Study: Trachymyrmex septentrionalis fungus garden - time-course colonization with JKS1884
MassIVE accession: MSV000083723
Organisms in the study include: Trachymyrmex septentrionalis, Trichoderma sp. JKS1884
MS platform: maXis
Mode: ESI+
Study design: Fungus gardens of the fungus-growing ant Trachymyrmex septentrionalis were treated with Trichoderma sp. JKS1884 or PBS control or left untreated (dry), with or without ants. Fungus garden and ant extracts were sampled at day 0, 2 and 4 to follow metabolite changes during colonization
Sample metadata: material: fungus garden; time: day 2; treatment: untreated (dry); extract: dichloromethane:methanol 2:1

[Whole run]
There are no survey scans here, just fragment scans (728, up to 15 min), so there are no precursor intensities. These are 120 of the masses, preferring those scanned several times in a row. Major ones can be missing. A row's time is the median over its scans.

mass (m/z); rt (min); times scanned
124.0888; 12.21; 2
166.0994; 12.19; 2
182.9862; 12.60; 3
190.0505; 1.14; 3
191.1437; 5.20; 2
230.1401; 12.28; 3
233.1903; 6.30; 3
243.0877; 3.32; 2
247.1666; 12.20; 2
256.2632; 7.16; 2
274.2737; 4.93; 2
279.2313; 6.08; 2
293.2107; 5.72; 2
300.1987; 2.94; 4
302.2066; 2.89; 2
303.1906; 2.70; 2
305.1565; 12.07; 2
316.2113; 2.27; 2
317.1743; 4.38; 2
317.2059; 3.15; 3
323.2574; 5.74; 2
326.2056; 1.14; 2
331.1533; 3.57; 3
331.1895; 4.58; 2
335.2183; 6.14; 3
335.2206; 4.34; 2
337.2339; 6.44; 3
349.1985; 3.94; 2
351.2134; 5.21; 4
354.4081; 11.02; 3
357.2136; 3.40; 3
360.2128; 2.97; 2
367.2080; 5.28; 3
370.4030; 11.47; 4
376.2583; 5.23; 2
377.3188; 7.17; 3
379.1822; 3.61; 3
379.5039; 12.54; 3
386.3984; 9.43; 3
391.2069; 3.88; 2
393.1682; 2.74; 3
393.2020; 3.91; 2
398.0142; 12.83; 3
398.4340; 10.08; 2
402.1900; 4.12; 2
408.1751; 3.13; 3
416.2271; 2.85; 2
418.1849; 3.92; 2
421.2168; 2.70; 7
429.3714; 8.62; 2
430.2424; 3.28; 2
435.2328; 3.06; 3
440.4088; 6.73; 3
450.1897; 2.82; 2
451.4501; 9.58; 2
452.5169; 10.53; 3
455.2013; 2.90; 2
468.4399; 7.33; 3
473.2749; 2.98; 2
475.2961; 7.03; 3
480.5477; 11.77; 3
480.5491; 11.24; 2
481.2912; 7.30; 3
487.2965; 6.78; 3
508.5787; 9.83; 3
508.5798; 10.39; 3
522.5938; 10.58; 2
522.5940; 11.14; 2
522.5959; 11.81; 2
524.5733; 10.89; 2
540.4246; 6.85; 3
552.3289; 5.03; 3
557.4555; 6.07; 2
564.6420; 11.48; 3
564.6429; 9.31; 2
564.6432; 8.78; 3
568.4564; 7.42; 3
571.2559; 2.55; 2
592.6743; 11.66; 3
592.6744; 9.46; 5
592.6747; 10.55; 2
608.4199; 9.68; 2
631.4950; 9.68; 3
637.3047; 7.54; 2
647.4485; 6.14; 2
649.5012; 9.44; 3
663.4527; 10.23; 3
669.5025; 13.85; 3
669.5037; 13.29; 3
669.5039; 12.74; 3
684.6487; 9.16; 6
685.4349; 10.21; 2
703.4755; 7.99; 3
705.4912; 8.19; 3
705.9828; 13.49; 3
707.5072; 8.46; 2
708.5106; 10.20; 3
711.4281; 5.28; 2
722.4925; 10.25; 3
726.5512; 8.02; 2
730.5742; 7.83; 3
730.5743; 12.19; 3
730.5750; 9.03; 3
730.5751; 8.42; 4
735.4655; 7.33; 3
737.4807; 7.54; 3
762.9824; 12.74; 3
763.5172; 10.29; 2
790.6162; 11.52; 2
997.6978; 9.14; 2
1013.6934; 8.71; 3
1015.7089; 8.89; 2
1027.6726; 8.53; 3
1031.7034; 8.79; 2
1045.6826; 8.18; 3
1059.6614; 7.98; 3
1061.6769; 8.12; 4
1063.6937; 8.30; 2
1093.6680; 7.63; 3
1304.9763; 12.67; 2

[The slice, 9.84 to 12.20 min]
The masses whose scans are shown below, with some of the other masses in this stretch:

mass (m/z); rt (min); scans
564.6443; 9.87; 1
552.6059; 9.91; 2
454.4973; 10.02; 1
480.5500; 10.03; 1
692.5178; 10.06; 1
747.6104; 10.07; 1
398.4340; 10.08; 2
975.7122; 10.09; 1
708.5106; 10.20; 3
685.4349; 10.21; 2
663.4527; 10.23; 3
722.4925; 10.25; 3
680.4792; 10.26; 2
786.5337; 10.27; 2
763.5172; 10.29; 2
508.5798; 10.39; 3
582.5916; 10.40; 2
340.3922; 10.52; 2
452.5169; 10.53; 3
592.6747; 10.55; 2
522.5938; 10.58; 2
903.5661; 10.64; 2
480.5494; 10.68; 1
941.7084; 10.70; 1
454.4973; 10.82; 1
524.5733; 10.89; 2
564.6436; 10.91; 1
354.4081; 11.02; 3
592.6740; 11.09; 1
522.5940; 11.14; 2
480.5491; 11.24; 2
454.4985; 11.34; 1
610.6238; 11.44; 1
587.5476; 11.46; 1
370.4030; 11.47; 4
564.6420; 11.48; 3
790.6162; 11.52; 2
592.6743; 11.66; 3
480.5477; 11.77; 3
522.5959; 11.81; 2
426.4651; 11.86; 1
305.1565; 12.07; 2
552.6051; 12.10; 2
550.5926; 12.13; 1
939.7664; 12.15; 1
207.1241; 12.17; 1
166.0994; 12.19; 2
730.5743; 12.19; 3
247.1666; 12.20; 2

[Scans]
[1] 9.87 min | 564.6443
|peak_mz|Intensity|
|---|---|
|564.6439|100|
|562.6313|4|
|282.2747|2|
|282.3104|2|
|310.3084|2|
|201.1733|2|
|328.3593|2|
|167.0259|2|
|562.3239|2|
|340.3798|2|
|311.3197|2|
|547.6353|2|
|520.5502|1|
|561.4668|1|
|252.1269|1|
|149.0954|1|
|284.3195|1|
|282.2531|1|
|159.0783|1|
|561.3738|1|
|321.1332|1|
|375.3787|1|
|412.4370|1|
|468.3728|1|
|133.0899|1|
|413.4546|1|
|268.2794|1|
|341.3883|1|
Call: Best ion formula, uncertain: C39H82N+.

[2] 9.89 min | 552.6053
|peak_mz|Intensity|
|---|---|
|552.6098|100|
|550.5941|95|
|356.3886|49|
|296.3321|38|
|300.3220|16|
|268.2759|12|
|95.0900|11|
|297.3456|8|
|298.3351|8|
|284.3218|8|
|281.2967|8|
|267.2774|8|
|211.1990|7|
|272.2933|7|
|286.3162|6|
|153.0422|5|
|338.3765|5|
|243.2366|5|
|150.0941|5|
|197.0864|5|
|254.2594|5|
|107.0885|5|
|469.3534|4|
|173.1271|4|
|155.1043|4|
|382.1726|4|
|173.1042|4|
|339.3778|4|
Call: Best ion formula, uncertain: C37H78NO+.

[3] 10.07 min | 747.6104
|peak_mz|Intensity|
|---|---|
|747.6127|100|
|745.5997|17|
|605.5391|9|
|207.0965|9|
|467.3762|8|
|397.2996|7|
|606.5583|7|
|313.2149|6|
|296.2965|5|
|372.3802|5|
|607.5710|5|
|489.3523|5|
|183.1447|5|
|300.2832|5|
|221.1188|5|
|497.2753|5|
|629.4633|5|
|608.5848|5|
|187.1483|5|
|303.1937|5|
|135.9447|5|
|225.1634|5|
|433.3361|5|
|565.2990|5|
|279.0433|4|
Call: Best ion formula, uncertain: C44H84NaO7+. Another ion of the same compound would help confirm this.

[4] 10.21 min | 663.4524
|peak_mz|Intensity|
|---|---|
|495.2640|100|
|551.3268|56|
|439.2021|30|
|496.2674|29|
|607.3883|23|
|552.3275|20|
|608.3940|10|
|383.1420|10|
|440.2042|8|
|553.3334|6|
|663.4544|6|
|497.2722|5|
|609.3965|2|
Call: Best ion formula, uncertain: C42H64O4P+. Another ion of the same compound would help confirm this.

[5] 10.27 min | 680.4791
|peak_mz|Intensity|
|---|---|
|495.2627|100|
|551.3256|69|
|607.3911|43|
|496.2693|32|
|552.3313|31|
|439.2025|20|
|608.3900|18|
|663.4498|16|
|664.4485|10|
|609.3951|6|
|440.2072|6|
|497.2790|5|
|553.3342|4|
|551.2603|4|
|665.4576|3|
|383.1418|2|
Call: Best ion formula, uncertain: C42H67NO4P+.

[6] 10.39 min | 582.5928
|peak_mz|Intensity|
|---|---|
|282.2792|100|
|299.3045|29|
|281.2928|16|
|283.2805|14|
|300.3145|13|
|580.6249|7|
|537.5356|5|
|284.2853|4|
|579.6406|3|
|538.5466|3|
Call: Tentatively N-[2-(hexadecanoylamino)ethyl]octadecanamide, CCCCCCCCCCCCCCCCCC(=O)NCCNC(=O)CCCCCCCCCCCCCCC or a related isomer (C36H72N2O2, [M+NH4]+). Estimated probability 0.70.
Peaks:
m/z 282.2792 C18H36NO+
m/z 537.5356 C34H69N2O2+ loss of C2H7N

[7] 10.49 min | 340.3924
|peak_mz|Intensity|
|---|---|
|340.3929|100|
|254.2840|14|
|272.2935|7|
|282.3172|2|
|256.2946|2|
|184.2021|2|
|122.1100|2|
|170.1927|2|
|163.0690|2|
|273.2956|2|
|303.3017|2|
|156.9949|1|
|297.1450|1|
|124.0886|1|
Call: Composition C23H50N+; not identified further. A better scan would help confirm this.

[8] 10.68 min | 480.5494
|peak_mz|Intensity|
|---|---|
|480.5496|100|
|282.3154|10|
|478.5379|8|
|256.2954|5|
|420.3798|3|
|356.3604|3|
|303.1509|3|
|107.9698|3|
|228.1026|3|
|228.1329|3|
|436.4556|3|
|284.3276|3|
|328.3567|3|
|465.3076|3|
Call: Best ion formula, uncertain: C33H70N+.

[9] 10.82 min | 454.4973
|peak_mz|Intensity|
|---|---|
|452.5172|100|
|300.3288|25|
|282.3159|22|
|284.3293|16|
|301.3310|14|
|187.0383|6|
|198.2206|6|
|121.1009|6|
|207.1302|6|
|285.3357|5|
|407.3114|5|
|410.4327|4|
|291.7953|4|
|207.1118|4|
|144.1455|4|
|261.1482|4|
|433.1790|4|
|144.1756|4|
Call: Composition C30H64NO+; not identified further. A better scan would help confirm this.

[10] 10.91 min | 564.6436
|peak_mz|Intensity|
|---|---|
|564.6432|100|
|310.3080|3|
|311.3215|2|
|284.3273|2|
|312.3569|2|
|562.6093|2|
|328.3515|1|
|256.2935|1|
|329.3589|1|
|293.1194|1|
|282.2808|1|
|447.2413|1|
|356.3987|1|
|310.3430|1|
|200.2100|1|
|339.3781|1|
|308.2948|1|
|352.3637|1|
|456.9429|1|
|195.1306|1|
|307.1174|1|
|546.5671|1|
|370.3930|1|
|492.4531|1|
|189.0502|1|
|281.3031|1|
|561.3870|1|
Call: Best ion formula, uncertain: C39H82N+. A better scan would help confirm this.

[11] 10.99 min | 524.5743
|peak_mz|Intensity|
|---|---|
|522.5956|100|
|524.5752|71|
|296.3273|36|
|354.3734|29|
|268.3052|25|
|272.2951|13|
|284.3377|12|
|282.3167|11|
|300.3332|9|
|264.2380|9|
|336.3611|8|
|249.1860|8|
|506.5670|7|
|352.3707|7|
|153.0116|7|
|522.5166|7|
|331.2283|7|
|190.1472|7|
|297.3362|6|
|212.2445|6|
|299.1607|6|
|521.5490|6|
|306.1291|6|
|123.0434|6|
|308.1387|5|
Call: Best ion formula, uncertain: C35H74NO+. A better scan would help confirm this.

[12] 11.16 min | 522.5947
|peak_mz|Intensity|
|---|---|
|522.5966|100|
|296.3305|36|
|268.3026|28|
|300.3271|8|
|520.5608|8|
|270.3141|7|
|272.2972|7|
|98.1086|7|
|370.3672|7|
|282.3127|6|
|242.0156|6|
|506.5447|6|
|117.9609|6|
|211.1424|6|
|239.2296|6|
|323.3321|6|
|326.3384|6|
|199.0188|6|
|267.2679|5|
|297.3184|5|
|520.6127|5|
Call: Best ion formula, uncertain: C36H76N+.

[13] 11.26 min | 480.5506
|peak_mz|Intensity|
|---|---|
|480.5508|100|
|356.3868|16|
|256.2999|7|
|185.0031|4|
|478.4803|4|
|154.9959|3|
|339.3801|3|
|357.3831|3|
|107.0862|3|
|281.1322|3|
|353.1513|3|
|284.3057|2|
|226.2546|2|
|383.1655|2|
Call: Best ion formula, uncertain: C33H70N+. A better scan would help confirm this.

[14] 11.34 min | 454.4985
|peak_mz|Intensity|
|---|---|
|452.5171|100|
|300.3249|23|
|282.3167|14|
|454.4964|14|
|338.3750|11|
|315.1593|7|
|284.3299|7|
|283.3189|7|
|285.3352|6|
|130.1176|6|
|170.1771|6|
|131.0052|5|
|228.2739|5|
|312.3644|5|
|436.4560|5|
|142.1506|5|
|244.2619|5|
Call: Best ion formula, uncertain: C30H64NO+. A better scan would help confirm this.

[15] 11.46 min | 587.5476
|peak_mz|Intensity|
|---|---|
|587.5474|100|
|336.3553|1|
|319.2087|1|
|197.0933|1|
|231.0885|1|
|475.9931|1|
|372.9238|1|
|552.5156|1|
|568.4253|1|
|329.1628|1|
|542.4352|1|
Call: Composition C36H72N2NaO2+; not identified further. Another ion of the same compound would help confirm this.

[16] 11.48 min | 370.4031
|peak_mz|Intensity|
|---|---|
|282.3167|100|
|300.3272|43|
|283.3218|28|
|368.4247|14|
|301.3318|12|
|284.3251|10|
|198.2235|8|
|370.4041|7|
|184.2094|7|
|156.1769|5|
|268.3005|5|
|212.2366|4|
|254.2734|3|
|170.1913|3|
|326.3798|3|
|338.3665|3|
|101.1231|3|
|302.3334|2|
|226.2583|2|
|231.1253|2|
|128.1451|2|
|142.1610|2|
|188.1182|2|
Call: Best ion formula, uncertain: C24H52NO+. A better scan would help confirm this. Estimated probability 0.85.
Peaks:
m/z 198.2235 C13H28N+
m/z 268.3005 C18H38N+
m/z 282.3167 C19H40N+ loss of C5H12O
m/z 300.3272 C19H42NO+ loss of C5H10
m/z 370.4041 precursor

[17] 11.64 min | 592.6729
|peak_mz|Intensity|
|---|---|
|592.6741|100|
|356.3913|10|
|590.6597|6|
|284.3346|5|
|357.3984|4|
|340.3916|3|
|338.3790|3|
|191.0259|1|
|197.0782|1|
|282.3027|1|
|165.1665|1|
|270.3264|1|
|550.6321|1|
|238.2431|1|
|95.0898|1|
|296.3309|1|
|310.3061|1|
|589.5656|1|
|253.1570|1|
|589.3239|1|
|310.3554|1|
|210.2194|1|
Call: Composition C41H86N+; not identified further. A better scan would help confirm this.

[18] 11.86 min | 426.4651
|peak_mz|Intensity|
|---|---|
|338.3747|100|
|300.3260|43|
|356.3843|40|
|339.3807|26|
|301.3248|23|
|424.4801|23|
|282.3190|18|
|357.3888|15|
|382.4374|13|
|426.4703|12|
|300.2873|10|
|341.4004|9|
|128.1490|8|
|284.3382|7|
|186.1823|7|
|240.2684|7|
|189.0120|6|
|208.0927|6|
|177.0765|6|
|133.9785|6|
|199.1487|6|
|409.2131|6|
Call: Best ion formula, uncertain: C28H60NO+. A better scan would help confirm this. Much of the strong signal is not assigned to this ion.

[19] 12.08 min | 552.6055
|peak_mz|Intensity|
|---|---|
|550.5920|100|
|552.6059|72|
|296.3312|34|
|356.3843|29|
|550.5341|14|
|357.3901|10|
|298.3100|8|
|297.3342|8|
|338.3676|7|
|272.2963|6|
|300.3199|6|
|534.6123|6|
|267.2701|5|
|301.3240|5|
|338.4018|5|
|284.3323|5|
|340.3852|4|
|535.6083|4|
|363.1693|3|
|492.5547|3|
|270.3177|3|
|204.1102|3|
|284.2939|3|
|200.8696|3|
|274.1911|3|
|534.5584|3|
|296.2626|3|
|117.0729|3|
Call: Ranked ion formulas (unconfirmed): C37H78NO+ 0.48. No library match.

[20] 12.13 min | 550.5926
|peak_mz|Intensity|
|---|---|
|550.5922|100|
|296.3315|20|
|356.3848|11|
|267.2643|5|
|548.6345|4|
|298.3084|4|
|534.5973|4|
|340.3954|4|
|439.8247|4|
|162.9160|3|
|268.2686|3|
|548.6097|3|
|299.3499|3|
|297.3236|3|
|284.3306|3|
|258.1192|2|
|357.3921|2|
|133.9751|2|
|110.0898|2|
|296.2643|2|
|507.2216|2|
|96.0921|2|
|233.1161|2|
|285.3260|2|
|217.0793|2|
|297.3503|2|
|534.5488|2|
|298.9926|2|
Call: Best ion formula, uncertain: C37H76NO+.

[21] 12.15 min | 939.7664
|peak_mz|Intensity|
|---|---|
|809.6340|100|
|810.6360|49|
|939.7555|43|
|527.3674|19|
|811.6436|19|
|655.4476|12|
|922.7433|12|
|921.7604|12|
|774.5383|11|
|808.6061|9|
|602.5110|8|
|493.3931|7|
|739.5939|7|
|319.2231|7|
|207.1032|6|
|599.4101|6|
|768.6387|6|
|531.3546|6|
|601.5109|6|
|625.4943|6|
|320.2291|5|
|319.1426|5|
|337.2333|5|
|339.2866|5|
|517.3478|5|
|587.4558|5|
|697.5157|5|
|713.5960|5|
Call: Neutral losses: NH3 to 922.7433, H2O to 921.7604. No formula scored well. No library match.

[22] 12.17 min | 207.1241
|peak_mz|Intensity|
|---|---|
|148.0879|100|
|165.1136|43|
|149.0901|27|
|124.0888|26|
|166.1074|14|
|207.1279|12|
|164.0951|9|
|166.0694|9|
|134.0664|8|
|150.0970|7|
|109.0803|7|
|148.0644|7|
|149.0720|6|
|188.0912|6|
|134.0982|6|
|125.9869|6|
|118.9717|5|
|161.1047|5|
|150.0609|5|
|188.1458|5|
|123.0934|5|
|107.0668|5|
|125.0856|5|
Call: Ion C10H15N4O+, likely [M+H]+ of C10H14N4O; structure open. Estimated probability 0.70.
Peaks:
m/z 123.0934 C7H11N2+ loss of C3H4N2O
m/z 134.0982 C9H12N+ loss of CH3N3O
m/z 148.0879 C8H10N3+ loss of C2H5NO
m/z 149.0720 C8H9N2O+ loss of C2H6N2
m/z 165.1136 C8H13N4+ loss of C2H2O

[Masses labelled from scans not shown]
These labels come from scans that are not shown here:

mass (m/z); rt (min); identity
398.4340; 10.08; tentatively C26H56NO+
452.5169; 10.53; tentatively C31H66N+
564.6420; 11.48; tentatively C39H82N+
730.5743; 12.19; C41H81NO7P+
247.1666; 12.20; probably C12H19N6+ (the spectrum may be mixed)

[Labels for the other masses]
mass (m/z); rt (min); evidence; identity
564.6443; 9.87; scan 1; tentatively C39H82N+
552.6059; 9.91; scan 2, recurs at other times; tentatively C37H78NO+ (perhaps background, or a peak's tail)
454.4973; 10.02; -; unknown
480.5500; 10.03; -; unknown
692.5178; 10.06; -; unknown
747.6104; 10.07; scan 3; tentatively C44H84NaO7+
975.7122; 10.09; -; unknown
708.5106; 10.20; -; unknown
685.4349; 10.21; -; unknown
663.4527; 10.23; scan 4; tentatively C42H64O4P+
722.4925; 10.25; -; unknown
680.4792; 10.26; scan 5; tentatively C42H67NO4P+
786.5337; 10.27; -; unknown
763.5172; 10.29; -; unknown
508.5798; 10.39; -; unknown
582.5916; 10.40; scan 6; tentatively N-[2-(hexadecanoylamino)ethyl]octadecanamide or an isomer, C36H72N2O2 [M+NH4]+, usually a lab contaminant
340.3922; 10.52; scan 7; probably C23H50N+
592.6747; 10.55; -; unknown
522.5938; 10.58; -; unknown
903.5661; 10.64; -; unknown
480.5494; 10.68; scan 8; tentatively C33H70N+
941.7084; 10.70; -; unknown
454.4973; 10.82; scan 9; probably C30H64NO+
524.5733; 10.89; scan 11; tentatively C35H74NO+
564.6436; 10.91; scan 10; tentatively C39H82N+
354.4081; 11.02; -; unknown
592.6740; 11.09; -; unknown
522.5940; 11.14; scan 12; tentatively C36H76N+
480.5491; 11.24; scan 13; tentatively C33H70N+
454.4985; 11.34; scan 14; tentatively C30H64NO+
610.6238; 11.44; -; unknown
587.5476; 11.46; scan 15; probably C36H72N2NaO2+
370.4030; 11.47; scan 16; tentatively C24H52NO+
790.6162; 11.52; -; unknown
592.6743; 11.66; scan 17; probably C41H86N+
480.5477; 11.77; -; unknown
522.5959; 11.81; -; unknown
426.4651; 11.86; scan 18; tentatively C28H60NO+ (the spectrum may be mixed)
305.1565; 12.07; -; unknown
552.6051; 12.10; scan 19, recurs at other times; unknown (perhaps background, or a peak's tail)
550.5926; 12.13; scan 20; tentatively C37H76NO+
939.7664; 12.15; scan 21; unknown
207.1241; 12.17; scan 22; probably C10H14N4O [M+H]+
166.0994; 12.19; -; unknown